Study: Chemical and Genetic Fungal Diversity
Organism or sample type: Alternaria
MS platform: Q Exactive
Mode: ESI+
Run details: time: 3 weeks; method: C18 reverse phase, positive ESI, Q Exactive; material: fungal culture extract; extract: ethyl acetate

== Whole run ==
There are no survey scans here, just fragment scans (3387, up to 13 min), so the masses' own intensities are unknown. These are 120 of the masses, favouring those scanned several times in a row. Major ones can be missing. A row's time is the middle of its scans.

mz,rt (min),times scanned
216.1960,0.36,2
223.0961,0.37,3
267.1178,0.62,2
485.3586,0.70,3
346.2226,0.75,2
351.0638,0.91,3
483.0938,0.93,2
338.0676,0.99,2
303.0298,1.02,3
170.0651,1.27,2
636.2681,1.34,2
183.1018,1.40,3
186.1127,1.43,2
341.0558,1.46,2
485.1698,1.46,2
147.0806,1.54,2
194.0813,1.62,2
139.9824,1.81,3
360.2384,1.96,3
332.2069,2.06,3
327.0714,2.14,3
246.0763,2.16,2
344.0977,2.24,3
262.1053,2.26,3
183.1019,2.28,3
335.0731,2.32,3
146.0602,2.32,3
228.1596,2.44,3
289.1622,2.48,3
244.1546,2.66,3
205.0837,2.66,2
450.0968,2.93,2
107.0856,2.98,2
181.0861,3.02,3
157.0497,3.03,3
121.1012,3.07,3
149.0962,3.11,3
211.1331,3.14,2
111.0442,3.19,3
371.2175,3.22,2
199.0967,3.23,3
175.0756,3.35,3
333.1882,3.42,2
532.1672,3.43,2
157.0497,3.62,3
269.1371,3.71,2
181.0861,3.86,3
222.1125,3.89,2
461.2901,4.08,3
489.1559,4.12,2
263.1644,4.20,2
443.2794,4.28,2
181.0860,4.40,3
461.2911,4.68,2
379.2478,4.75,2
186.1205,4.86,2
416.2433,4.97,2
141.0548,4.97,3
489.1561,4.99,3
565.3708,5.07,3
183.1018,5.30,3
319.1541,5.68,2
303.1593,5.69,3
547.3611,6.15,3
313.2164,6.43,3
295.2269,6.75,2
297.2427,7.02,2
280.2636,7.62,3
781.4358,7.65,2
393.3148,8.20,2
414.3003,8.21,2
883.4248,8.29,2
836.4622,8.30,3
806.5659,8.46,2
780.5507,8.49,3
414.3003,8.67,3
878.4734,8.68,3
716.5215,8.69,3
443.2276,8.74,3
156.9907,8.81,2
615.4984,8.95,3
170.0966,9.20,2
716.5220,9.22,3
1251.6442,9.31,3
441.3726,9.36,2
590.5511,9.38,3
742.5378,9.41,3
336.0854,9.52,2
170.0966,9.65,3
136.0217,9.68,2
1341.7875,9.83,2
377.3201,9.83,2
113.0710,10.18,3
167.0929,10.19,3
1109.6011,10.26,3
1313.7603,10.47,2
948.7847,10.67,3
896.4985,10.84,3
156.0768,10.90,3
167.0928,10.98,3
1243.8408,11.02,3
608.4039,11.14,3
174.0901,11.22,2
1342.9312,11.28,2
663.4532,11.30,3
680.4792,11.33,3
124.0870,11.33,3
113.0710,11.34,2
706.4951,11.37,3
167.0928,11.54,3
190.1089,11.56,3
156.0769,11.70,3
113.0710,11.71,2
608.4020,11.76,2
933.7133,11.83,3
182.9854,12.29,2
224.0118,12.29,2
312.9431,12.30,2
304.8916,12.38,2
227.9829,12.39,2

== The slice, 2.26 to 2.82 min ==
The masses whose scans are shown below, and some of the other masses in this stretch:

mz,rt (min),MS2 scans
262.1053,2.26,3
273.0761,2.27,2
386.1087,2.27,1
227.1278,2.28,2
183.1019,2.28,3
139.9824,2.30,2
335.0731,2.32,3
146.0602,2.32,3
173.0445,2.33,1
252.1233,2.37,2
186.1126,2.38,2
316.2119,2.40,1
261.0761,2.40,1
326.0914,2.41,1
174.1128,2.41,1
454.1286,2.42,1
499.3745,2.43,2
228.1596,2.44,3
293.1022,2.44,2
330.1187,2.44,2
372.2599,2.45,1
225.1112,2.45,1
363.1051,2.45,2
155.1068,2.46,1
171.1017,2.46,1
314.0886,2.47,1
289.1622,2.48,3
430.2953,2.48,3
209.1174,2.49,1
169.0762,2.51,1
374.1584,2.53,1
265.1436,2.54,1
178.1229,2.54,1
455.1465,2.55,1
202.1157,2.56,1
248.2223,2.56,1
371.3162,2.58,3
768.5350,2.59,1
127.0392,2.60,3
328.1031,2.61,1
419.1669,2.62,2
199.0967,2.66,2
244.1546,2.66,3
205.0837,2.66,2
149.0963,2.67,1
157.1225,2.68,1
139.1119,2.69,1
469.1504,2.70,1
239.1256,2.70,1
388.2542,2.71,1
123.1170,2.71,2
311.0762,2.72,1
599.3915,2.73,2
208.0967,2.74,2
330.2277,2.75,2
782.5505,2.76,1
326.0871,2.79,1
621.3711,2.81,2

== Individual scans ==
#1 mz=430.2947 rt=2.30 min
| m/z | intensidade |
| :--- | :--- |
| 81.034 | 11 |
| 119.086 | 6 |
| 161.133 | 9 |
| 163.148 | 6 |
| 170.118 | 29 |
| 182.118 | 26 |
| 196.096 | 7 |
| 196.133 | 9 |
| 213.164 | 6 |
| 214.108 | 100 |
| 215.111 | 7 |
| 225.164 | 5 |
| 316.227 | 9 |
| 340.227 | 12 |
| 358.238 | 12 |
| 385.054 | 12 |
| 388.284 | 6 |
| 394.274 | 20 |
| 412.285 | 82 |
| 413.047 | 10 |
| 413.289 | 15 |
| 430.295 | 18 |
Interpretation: C26H39NO4, [M+H]+, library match (level 2). SMILES CCC(C)c1c(O)c(C(=O)C2C3C(C)CC(C)CC3C=CC2C2(C)OC2C)c(O)n1C Stereochemistry is not determined.
Peaks:
  119.086: C9H11+
  161.133: C12H17+
  163.148: C12H19+
  170.118: C9H16NO2+
  182.118: C10H16NO2+
  196.096: C10H14NO3+
  196.133: C11H18NO2+
  213.164: C16H21+
  214.108: C10H16NO4+
  225.164: C17H21+
  316.227: C20H30NO2+
  340.227: C22H30NO2+ loss of C4H10O2
  358.238: C22H32NO3+ loss of C4H8O
  388.284: C24H38NO3+ loss of C2H2O
  394.274: C26H36NO2+ loss of 2 H2O
  412.285: C26H38NO3+ loss of H2O
  430.295: precursor

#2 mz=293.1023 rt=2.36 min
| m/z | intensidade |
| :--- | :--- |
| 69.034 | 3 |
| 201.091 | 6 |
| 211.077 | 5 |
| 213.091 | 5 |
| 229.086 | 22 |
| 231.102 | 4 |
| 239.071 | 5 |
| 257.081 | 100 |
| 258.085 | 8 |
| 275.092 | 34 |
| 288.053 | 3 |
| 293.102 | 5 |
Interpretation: C15H16O6, seen as [M+H]+. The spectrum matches Altenuene, COc1cc(O)c2c(c1)C1=CC(O)C(O)CC1(C)OC2=O (MSI level 2). Compound class: Organoheterocyclic compounds > Benzopyrans.
Peaks:
  69.034: C4H5O+
  201.091: C13H13O2+ loss of C2H4O4
  213.091: C14H13O2+ loss of CH4O4
  229.086: C14H13O3+ loss of CH2O2 + H2O
  231.102: C14H15O3+ loss of CH2O3
  239.071: C15H11O3+ loss of 3 H2O
  257.081: C15H13O4+ loss of 2 H2O
  275.092: C15H15O5+ loss of H2O
  293.102: precursor

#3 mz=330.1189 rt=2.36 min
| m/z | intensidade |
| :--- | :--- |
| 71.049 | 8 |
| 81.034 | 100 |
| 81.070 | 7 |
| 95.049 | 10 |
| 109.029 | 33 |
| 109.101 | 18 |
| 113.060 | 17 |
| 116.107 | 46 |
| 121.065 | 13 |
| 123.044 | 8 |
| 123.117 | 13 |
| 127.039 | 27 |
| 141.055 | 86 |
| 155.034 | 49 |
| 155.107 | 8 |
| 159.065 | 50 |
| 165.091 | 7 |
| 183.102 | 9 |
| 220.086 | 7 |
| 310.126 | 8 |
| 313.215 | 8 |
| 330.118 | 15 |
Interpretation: Ion formula C14H20NO8+; adduct and structure open.
Peaks:
  71.049: C4H7O+
  81.034: C5H5O+
  81.070: C6H9+
  95.049: C6H7O+
  109.029: C6H5O2+
  109.101: C8H13+
  113.060: C6H9O2+
  121.065: C8H9O+
  123.044: C7H7O2+
  123.117: C9H15+
  127.039: C6H7O3+
  141.055: C7H9O3+
  155.034: C7H7O4+
  155.107: C9H15O2+
  159.065: C7H11O4+
  165.091: C10H13O2+
  183.102: C10H15O3+
  330.118: precursor

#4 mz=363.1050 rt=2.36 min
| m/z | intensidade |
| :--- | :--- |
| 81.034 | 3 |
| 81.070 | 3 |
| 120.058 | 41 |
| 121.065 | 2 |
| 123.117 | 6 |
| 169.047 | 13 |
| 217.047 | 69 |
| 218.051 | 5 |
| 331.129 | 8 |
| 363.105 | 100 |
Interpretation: Ion C16H20NaO8+, likely [M+Na]+ of C16H20O8; structure open.
Peaks:
  81.034: C5H5O+
  120.058: C8H8O+•
  123.117: C9H15+
  169.047: C6H10NaO4+
  217.047: C10H10NaO4+
  363.105: precursor

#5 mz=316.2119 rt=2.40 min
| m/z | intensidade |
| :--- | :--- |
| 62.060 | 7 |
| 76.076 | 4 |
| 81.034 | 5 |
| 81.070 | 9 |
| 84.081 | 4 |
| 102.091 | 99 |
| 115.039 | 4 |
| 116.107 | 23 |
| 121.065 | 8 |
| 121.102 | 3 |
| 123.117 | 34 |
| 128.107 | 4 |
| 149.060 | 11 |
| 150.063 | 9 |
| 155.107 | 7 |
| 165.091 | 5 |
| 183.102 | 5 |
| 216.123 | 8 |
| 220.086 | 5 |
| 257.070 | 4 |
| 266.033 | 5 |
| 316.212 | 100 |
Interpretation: [M+H]+ of C16H29NO5; a weak lead is COC(=O)CCC(=O)OCCN1C(C)(C)CC(O)CC1(C)C or something close to it.
Peaks:
  62.060: C2H8NO+
  81.034: C5H5O+
  81.070: C6H9+
  102.091: C5H12NO+
  116.107: C6H14NO+
  121.065: C8H9O+
  123.117: C9H15+
  149.060: C9H9O2+
  155.107: C9H15O2+
  165.091: C10H13O2+
  183.102: C10H15O3+
  216.123: C10H18NO4+
  316.212: precursor
Ranked candidates for C16H29NO5 [M+H]+:
  COC(=O)CCC(=O)OCCN1C(C)(C)CC(O)CC1(C)C, p=0.20
  C=C(CC(=O)OC)OOCCN1C(C)(C)CC(O)CC1(C)C, p=0.06
  COC(=O)CCC(=O)OCCN1C(C)(C)CCC(O)C1(C)C, p=0.05
  COC(=O)CCC(=O)OC1CC(C)(C)N(CCO)C(C)(C)C1 (in silico), p=0.03
  something else, p=0.66

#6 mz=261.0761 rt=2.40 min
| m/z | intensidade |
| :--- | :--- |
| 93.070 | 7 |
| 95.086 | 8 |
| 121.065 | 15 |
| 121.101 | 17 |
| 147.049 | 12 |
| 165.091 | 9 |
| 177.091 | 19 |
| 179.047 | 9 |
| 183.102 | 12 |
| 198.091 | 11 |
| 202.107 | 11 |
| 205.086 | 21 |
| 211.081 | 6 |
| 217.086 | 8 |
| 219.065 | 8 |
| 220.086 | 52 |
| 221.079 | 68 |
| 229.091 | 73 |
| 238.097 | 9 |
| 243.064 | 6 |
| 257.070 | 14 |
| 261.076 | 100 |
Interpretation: Ion formula C14H13O5+; adduct and structure open. This scan alone may not settle the call. Some main peaks are unassigned, so the spectrum may be mixed.

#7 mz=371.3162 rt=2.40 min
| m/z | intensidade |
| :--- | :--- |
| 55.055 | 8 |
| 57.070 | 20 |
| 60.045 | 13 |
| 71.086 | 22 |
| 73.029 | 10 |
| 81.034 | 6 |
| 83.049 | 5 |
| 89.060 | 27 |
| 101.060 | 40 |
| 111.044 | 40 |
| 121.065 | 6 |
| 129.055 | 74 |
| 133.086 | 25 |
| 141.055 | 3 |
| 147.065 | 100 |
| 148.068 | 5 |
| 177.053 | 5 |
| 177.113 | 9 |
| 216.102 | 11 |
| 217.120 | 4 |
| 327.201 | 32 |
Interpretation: Likely Di(2-ethylhexyl) adipate, CCCCC(CC)COC(=O)CCCCC(=O)OCC(CC)CCCC (C22H42O4, [M+H]+). Likely class: Fatty Acyls.
Peaks:
  55.055: C4H7+
  57.070: C4H9+
  71.086: C5H11+
  73.029: C3H5O2+
  81.034: C5H5O+
  83.049: C5H7O+
  101.060: C5H9O2+
  111.044: C6H7O2+
  121.065: C8H9O+
  129.055: C6H9O3+
  147.065: C6H11O4+
Ranked candidates for C22H42O4 [M+H]+:
  Di(2-ethylhexyl) adipate, CCCCC(CC)COC(=O)CCCCC(=O)OCC(CC)CCCC, p=0.83
  something else, p=0.17

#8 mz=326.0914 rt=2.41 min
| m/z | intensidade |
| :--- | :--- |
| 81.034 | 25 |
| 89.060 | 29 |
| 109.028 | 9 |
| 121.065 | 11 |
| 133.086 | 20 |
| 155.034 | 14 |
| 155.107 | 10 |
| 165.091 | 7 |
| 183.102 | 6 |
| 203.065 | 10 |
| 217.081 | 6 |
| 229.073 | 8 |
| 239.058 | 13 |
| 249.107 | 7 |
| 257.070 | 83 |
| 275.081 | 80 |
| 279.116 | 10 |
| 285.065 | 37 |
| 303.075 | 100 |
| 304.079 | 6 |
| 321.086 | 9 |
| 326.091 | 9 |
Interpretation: Small ions: 155.107 C9H15O2+, 155.034 C7H7O4+, 133.086 C6H13O3+, 121.065 C8H9O+, 109.028 C6H5O2+, 89.060 C4H9O2+, 81.034 C5H5O+. Often a marker: 133.086 (polyethylene glycol unit), 89.060 (polyethylene glycol unit); isomers are possible.

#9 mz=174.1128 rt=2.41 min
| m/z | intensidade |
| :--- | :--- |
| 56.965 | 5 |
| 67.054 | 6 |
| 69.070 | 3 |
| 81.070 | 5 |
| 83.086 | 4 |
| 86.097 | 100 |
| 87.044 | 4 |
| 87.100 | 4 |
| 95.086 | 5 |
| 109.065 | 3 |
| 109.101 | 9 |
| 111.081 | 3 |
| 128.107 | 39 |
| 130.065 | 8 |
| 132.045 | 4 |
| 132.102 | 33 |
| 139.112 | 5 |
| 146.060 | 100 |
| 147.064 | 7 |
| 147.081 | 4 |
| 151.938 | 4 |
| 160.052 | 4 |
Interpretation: Ion C8H16NO3+, likely [M+H]+ of C8H15NO3; structure open. Likely class: Carboxylic acids and derivatives.
Peaks:
  67.054: C5H7+
  81.070: C6H9+ loss of C2H7NO3
  86.097: C5H12N+ loss of C3H4O3
  87.044: C4H7O2+ loss of C4H9NO
  95.086: C7H11+ loss of CH5NO3
  128.107: C7H14NO+ loss of CH2O2
  132.102: C6H14NO2+ loss of C2H2O
Ranked candidates for C8H15NO3 [M+H]+:
  N-acetyl-l-leucine, CC(=O)NC(CC(C)C)C(=O)O, p=0.37
  N-acetyl-d-norleucine, CCCCC(NC(C)=O)C(=O)O, p=0.07
  N-Acetyl-allo-isoleucine, CCC(C)C(NC(C)=O)C(=O)O, p=0.04
  something else, p=0.52

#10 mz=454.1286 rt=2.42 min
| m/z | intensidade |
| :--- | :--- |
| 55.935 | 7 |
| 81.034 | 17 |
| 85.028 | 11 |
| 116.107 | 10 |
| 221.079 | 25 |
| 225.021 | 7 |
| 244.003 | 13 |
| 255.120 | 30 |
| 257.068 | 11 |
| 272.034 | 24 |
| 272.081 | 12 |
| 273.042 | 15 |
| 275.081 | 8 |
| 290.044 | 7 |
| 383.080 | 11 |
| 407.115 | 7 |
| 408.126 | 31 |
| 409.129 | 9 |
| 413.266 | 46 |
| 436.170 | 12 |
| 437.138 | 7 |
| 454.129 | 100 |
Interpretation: Reads as iron adduct ion (FeC18H28N3O7+). This scan alone may not settle the call.

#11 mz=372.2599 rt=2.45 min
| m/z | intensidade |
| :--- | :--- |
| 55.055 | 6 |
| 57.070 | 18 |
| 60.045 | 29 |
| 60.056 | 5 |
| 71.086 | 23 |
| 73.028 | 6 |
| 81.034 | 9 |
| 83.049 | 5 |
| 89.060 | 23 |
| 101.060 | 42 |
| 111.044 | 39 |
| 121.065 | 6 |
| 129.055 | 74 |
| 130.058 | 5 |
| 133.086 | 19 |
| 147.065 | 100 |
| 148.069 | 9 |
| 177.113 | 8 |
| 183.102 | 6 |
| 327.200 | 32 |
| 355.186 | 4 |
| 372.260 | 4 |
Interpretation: Ion formula C16H38NO8+; adduct and structure open. Likely class: Organooxygen compounds. This scan alone may not settle the call.
Peaks:
  55.055: C4H7+
  57.070: C4H9+
  71.086: C5H11+
  73.028: C3H5O2+
  81.034: C5H5O+
  83.049: C5H7O+
  89.060: C4H9O2+
  101.060: C5H9O2+
  111.044: C6H7O2+
  121.065: C8H9O+
  129.055: C6H9O3+
  133.086: C6H13O3+
  147.065: C6H11O4+
  177.113: C8H17O4+
  183.102: C10H15O3+
  372.260: precursor

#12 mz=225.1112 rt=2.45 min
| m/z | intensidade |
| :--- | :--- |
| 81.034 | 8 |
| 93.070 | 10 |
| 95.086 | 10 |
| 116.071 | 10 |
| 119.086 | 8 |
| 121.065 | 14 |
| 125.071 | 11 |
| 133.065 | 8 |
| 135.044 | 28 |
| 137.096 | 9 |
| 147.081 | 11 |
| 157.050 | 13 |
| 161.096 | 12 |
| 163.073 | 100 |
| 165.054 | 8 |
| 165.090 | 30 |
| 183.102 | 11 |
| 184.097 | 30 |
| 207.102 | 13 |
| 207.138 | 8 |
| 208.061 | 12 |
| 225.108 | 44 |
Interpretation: Neutral losses: H2O to 207.102, C2H4O2 to 165.090, CH2O2 + H2O to 161.096, C5H8 to 157.050. Small ions: 157.050 C7H9O4+, 137.096 C9H13O+, 121.065 C8H9O+, 119.086 C9H11+, 116.071 C5H10NO2+, 95.086 C7H11+, 93.070 C7H9+, 81.034 C5H5O+.

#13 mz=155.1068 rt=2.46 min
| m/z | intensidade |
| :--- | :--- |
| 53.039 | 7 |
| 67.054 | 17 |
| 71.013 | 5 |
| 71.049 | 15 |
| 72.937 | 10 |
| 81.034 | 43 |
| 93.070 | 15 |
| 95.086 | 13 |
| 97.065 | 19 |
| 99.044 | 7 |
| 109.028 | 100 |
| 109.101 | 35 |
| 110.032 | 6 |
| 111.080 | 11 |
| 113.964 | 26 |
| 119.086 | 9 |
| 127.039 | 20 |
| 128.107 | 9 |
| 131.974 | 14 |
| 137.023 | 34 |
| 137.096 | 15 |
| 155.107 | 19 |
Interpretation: Ion C9H15O2+, likely [M+H]+ of C9H14O2; structure open.

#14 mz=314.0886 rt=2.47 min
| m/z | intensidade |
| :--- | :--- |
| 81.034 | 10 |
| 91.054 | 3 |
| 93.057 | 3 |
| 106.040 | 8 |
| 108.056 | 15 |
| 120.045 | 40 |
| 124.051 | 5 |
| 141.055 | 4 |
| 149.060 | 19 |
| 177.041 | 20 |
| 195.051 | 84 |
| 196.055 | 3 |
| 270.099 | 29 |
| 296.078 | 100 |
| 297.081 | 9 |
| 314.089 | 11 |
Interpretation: [M+H]+ of C14H11N5O4; best candidate, uncertain: 4-[(2,4-dioxo-1H-pteridin-6-yl)methylamino]benzoic acid, O=C(O)c1ccc(NCc2cnc3[nH]c(=O)[nH]c(=O)c3n2)cc1. Likely class: Pteridines and derivatives.
Peaks:
  81.034: C5H5O+
  106.040: C5H4N3+
  108.056: C5H6N3+
  120.045: C7H6NO+
  124.051: C5H6N3O+
  149.060: C9H9O2+
  177.041: C7H5N4O2+
  195.051: C7H7N4O3+
  270.099: C13H12N5O2+ loss of CO2
  296.078: C14H10N5O3+ loss of H2O
  314.089: precursor
Ranked candidates for C14H11N5O4 [M+H]+:
  4-[(2,4-dioxo-1H-pteridin-6-yl)methylamino]benzoic acid, O=C(O)c1ccc(NCc2cnc3[nH]c(=O)[nH]c(=O)c3n2)cc1, p=0.68
  something else, p=0.32

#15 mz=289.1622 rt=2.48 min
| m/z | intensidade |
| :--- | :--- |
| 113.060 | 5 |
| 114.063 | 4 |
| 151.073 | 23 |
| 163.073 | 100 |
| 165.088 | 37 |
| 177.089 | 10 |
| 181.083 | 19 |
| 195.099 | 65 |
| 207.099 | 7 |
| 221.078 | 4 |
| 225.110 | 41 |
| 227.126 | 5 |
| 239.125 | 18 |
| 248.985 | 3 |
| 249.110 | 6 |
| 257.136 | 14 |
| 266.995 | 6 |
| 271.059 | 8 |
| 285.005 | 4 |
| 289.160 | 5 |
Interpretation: Ion formula probably C10H21N6O4+. Likely class: Organooxygen compounds.
Peaks:
  113.060: C6H9O2+
  177.089: C7H9N6+
  195.099: C7H11N6O+
  207.099: C8H11N6O+
  225.110: C8H13N6O2+
  227.126: C8H15N6O2+ loss of C2H6O2
  239.125: C9H15N6O2+
  257.136: C9H17N6O3+ loss of CH4O
  289.160: precursor

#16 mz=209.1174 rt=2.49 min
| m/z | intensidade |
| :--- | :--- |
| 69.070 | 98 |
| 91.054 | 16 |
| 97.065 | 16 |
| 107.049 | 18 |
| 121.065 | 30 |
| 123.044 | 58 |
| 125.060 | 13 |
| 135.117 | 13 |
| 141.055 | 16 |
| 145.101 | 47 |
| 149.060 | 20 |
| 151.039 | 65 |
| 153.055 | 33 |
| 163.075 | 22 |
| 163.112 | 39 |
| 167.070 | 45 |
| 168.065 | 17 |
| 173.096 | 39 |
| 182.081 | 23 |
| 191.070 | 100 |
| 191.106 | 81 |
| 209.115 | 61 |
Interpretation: Neutral losses: H2O to 191.106, 2 H2O to 173.096, C3H6 to 167.070, CH2O2 + H2O to 145.101. Small ions: 163.112 C11H15O+, 153.055 C8H9O3+, 145.101 C11H13+, 141.055 C7H9O3+, 135.117 C10H15+, 125.060 C7H9O2+, 123.044 C7H7O2+, 121.065 C8H9O+, 107.049 C7H7O+, 97.065 C6H9O+, 91.054 C7H7+, 69.070 C5H9+. Often a marker: 91.054 (benzyl or tropylium); isomers are possible.

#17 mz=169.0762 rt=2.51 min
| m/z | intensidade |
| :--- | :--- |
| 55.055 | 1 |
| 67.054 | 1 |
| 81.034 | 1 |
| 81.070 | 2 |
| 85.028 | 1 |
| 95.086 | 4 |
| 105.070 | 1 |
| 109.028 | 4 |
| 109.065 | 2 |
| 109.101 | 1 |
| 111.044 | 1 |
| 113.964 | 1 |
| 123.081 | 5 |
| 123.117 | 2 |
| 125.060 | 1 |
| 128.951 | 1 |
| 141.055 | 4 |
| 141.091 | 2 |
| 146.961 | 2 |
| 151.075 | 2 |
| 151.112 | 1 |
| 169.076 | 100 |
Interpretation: Small ions: 109.101 C8H13+, 105.070 C8H9+, 95.086 C7H11+, 81.070 C6H9+, 67.054 C5H7+, 55.055 C4H7+.

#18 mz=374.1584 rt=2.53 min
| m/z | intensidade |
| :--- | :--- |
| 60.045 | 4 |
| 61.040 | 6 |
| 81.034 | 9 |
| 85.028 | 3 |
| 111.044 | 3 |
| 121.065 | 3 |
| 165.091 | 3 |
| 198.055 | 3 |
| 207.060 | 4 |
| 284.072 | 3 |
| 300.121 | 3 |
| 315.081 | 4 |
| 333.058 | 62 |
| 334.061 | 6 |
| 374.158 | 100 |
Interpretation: Ion formula probably C18H25NNaO6+. This scan alone may not settle the call.

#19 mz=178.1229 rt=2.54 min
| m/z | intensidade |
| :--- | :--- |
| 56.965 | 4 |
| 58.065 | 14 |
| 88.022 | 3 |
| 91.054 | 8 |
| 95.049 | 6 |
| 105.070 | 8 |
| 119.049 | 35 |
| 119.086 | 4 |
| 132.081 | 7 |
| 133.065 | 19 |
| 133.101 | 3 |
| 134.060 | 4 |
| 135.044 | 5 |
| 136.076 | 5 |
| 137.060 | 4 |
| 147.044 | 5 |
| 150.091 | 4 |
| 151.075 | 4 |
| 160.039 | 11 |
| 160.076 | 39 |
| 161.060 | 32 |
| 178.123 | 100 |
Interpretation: Ion formula C11H16NO+; adduct and structure open.
Peaks:
  58.065: C3H8N+
  91.054: C7H7+ loss of C4H9NO
  95.049: C6H7O+ loss of C5H9N
  105.070: C8H9+ loss of C3H7NO
  119.049: C8H7O+ loss of C3H9N
  119.086: C9H11+ loss of C2H5NO
  132.081: C9H10N+ loss of C2H6O
  133.065: C9H9O+ loss of C2H7N
  133.101: C10H13+ loss of CH3NO
  134.060: C8H8NO+ loss of C3H8
  136.076: C8H10NO+ loss of C3H6
  150.091: C9H12NO+ loss of C2H4
  178.123: precursor
Ranked candidates for C11H16NO [M]+:
  (2-formylphenyl)methyl-trimethylazanium, C[N+](C)(C)Cc1ccccc1C=O, p=0.25
  trimethyl(phenacyl)azanium, C[N+](C)(C)CC(=O)c1ccccc1, p=0.04
  (3-formylphenyl)methyl-trimethylazanium, C[N+](C)(C)Cc1cccc(C=O)c1, p=0.03
  something else, p=0.68

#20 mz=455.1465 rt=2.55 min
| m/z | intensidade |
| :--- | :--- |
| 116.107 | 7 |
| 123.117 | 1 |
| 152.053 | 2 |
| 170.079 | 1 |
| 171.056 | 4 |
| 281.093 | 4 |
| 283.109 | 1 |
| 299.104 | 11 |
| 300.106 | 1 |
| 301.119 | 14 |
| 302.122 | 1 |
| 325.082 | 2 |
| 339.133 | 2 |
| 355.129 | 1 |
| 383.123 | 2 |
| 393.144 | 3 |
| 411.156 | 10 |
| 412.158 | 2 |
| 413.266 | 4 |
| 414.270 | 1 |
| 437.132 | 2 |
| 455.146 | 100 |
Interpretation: Ion C18H28N2NaO8S+, likely [M+Na]+ of C18H28N2O8S; structure open.
Peaks:
  116.107: C6H14NO+
  123.117: C9H15+
  152.053: C8H10NS+
  170.079: C6H13NNaO3+
  171.056: C5H12N2NaOS+
  281.093: C11H18N2NaO3S+
  325.082: C12H18N2NaO5S+
  393.144: C17H26N2NaO5S+ loss of CH2O3
  411.156: C17H28N2NaO6S+ loss of CO2
  455.146: precursor

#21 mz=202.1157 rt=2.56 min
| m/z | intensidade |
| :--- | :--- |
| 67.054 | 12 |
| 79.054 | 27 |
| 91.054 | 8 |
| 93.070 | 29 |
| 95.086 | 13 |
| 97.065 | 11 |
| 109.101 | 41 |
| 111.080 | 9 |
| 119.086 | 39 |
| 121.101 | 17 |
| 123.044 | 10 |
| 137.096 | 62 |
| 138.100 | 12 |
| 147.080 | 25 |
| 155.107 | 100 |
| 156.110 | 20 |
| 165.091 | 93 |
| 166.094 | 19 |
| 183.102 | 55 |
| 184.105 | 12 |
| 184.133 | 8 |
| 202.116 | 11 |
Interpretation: Ion C10H17O4+, likely [M+H]+ of C10H16O4; structure open. The selected precursor is its M+1 isotope peak.

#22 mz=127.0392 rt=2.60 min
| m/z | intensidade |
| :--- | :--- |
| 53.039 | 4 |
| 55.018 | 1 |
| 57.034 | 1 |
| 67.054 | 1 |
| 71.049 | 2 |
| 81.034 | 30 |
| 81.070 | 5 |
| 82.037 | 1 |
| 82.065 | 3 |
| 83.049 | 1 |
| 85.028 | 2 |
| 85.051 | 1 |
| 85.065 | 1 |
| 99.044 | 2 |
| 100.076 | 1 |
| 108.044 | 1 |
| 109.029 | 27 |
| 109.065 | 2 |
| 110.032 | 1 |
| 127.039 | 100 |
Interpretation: Ion formula C6H7O3+; adduct and structure open.
Peaks:
  53.039: C4H5+ loss of C2H2O3
  55.018: C3H3O+ loss of C3H4O2
  71.049: C4H7O+ loss of C2O2
  81.034: C5H5O+ loss of CH2O2
  85.028: C4H5O2+ loss of C2H2O
  99.044: C5H7O2+ loss of CO
  109.029: C6H5O2+ loss of H2O
  127.039: precursor

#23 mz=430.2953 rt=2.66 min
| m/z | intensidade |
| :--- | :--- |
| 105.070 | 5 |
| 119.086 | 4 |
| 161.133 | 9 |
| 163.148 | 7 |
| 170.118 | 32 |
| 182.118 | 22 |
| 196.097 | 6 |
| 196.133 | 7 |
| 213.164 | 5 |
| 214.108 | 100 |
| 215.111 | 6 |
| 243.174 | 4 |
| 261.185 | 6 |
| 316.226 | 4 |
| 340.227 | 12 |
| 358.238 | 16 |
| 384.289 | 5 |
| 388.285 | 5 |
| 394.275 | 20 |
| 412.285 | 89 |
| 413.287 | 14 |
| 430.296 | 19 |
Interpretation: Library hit: CCC(C)c1c(O)c(C(=O)C2C3C(C)CC(C)CC3C=CC2C2(C)OC2C)c(O)n1C; C26H39NO4; [M+H]+.
Peaks:
  105.070: C8H9+
  119.086: C9H11+
  161.133: C12H17+
  163.148: C12H19+
  170.118: C9H16NO2+
  182.118: C10H16NO2+
  196.097: C10H14NO3+
  196.133: C11H18NO2+
  213.164: C16H21+
  214.108: C10H16NO4+
  243.174: C17H23O+
  261.185: C17H25O2+
  340.227: C22H30NO2+ loss of C4H10O2
  358.238: C22H32NO3+ loss of C4H8O
  384.289: C25H38NO2+ loss of CH2O2
  388.285: C24H38NO3+ loss of C2H2O
  394.275: C26H36NO2+ loss of 2 H2O
  412.285: C26H38NO3+ loss of H2O
  430.296: precursor

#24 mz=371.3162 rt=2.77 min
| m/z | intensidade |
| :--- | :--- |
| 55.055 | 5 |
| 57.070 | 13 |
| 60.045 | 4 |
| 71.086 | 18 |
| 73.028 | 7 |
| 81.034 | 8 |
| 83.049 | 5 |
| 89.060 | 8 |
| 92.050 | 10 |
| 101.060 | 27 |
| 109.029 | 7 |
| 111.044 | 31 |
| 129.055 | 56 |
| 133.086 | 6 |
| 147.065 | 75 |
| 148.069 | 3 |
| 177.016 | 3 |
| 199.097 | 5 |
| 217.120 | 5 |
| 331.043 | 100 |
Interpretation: Ion C22H43O4+, likely [M+H]+ of C22H42O4; structure open. Likely class: Fatty Acyls.
Peaks:
  55.055: C4H7+
  57.070: C4H9+
  71.086: C5H11+
  73.028: C3H5O2+
  81.034: C5H5O+
  83.049: C5H7O+
  101.060: C5H9O2+
  109.029: C6H5O2+
  111.044: C6H7O2+
  129.055: C6H9O3+
  147.065: C6H11O4+

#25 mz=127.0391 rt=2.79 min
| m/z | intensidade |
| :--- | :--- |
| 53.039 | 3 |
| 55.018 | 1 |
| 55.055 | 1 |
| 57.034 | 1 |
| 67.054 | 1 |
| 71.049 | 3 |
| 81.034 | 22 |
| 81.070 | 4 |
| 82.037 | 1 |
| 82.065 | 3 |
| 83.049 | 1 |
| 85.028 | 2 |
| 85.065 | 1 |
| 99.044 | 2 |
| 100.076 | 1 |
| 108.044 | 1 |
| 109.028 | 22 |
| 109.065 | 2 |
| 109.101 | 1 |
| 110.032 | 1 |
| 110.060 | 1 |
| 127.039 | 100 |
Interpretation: Ion formula C6H7O3+; adduct and structure open.
Peaks:
  53.039: C4H5+ loss of C2H2O3
  55.018: C3H3O+ loss of C3H4O2
  55.055: C4H7+ loss of C2O3
  57.034: C3H5O+ loss of C3H2O2
  71.049: C4H7O+ loss of C2O2
  81.034: C5H5O+ loss of CH2O2
  83.049: C5H7O+ loss of CO2
  85.028: C4H5O2+ loss of C2H2O
  99.044: C5H7O2+ loss of CO
  109.028: C6H5O2+ loss of H2O
  127.039: precursor

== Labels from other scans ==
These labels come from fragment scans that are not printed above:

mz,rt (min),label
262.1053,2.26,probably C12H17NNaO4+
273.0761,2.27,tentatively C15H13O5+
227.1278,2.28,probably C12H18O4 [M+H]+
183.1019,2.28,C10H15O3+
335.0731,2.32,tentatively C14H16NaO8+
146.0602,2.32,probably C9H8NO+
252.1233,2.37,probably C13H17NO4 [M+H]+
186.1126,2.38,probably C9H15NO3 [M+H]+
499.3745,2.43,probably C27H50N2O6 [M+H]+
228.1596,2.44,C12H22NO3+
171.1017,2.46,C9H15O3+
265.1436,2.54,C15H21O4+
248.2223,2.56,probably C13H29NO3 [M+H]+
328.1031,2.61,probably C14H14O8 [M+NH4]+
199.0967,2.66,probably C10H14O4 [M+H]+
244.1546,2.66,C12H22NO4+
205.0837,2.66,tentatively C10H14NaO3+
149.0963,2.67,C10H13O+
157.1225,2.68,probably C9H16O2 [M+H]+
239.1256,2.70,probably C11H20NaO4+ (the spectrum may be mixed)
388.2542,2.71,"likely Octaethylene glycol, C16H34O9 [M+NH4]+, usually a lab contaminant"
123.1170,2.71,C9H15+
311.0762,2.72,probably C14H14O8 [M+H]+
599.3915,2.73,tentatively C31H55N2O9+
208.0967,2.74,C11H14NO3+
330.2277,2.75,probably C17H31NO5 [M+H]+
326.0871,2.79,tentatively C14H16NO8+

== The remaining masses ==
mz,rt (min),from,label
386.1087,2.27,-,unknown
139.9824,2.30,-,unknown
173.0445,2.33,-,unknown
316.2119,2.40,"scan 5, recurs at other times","tentatively COC(=O)CCC(=O)OCCN1C(C)(C)CC(O)CC1(C)C or an isomer, C16H29NO5 [M+H]+, usually a lab contaminant (perhaps background, or a peak's tail)"
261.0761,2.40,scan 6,probably C14H13O5+ (the spectrum may be mixed)
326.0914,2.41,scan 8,unknown
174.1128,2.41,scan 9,probably C8H15NO3 [M+H]+
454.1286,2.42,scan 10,probably an iron adduct ion
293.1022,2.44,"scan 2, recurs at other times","putatively Altenuene, C15H16O6 [M+H]+ (perhaps background, or a peak's tail)"
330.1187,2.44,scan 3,C14H20NO8+
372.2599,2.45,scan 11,probably C16H38NO8+
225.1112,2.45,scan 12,unknown
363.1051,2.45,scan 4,probably C16H20O8 [M+Na]+
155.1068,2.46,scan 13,probably C9H14O2 [M+H]+
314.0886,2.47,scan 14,"tentatively 4-[(2,4-dioxo-1H-pteridin-6-yl)methylamino]benzoic acid, C14H11N5O4 [M+H]+"
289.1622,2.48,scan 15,tentatively C10H21N6O4+
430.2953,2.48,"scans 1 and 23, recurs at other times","putatively CCC(C)c1c(O)c(C(=O)C2C3C(C)CC(C)CC3C=CC2C2(C)OC2C)c(O)n1C, C26H39NO4 [M+H]+ (perhaps background, or a peak's tail)"
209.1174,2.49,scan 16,unknown
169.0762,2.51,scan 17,unknown
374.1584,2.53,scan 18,tentatively C18H25NNaO6+
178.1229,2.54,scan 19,C11H16NO+
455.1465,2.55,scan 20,probably C18H28N2O8S [M+Na]+
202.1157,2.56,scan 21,perhaps an isotope peak of C10H17O4+
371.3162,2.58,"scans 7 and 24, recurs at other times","likely Di(2-ethylhexyl) adipate, C22H42O4 [M+H]+, usually a lab contaminant (perhaps background, or a peak's tail)"
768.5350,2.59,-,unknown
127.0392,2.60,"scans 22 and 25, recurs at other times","C6H7O3+ (perhaps background, or a peak's tail)"
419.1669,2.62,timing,probably [2M+Na]+ of the molecule that gives 199.0967 (C10H14O4)
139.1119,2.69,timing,probably [M+H-H2O]+ of the molecule that gives 157.1225 (C9H16O2)
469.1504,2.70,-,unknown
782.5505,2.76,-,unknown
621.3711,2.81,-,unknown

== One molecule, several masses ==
- At 2.66 min, 2 masses probably come from one molecule, C10H14O4: 199.0967 [M+H]+ and 419.1669 [2M+Na]+.
- At 2.68 min, 2 masses probably come from one molecule, C9H16O2: 157.1225 [M+H]+ and 139.1119 [M+H-H2O]+.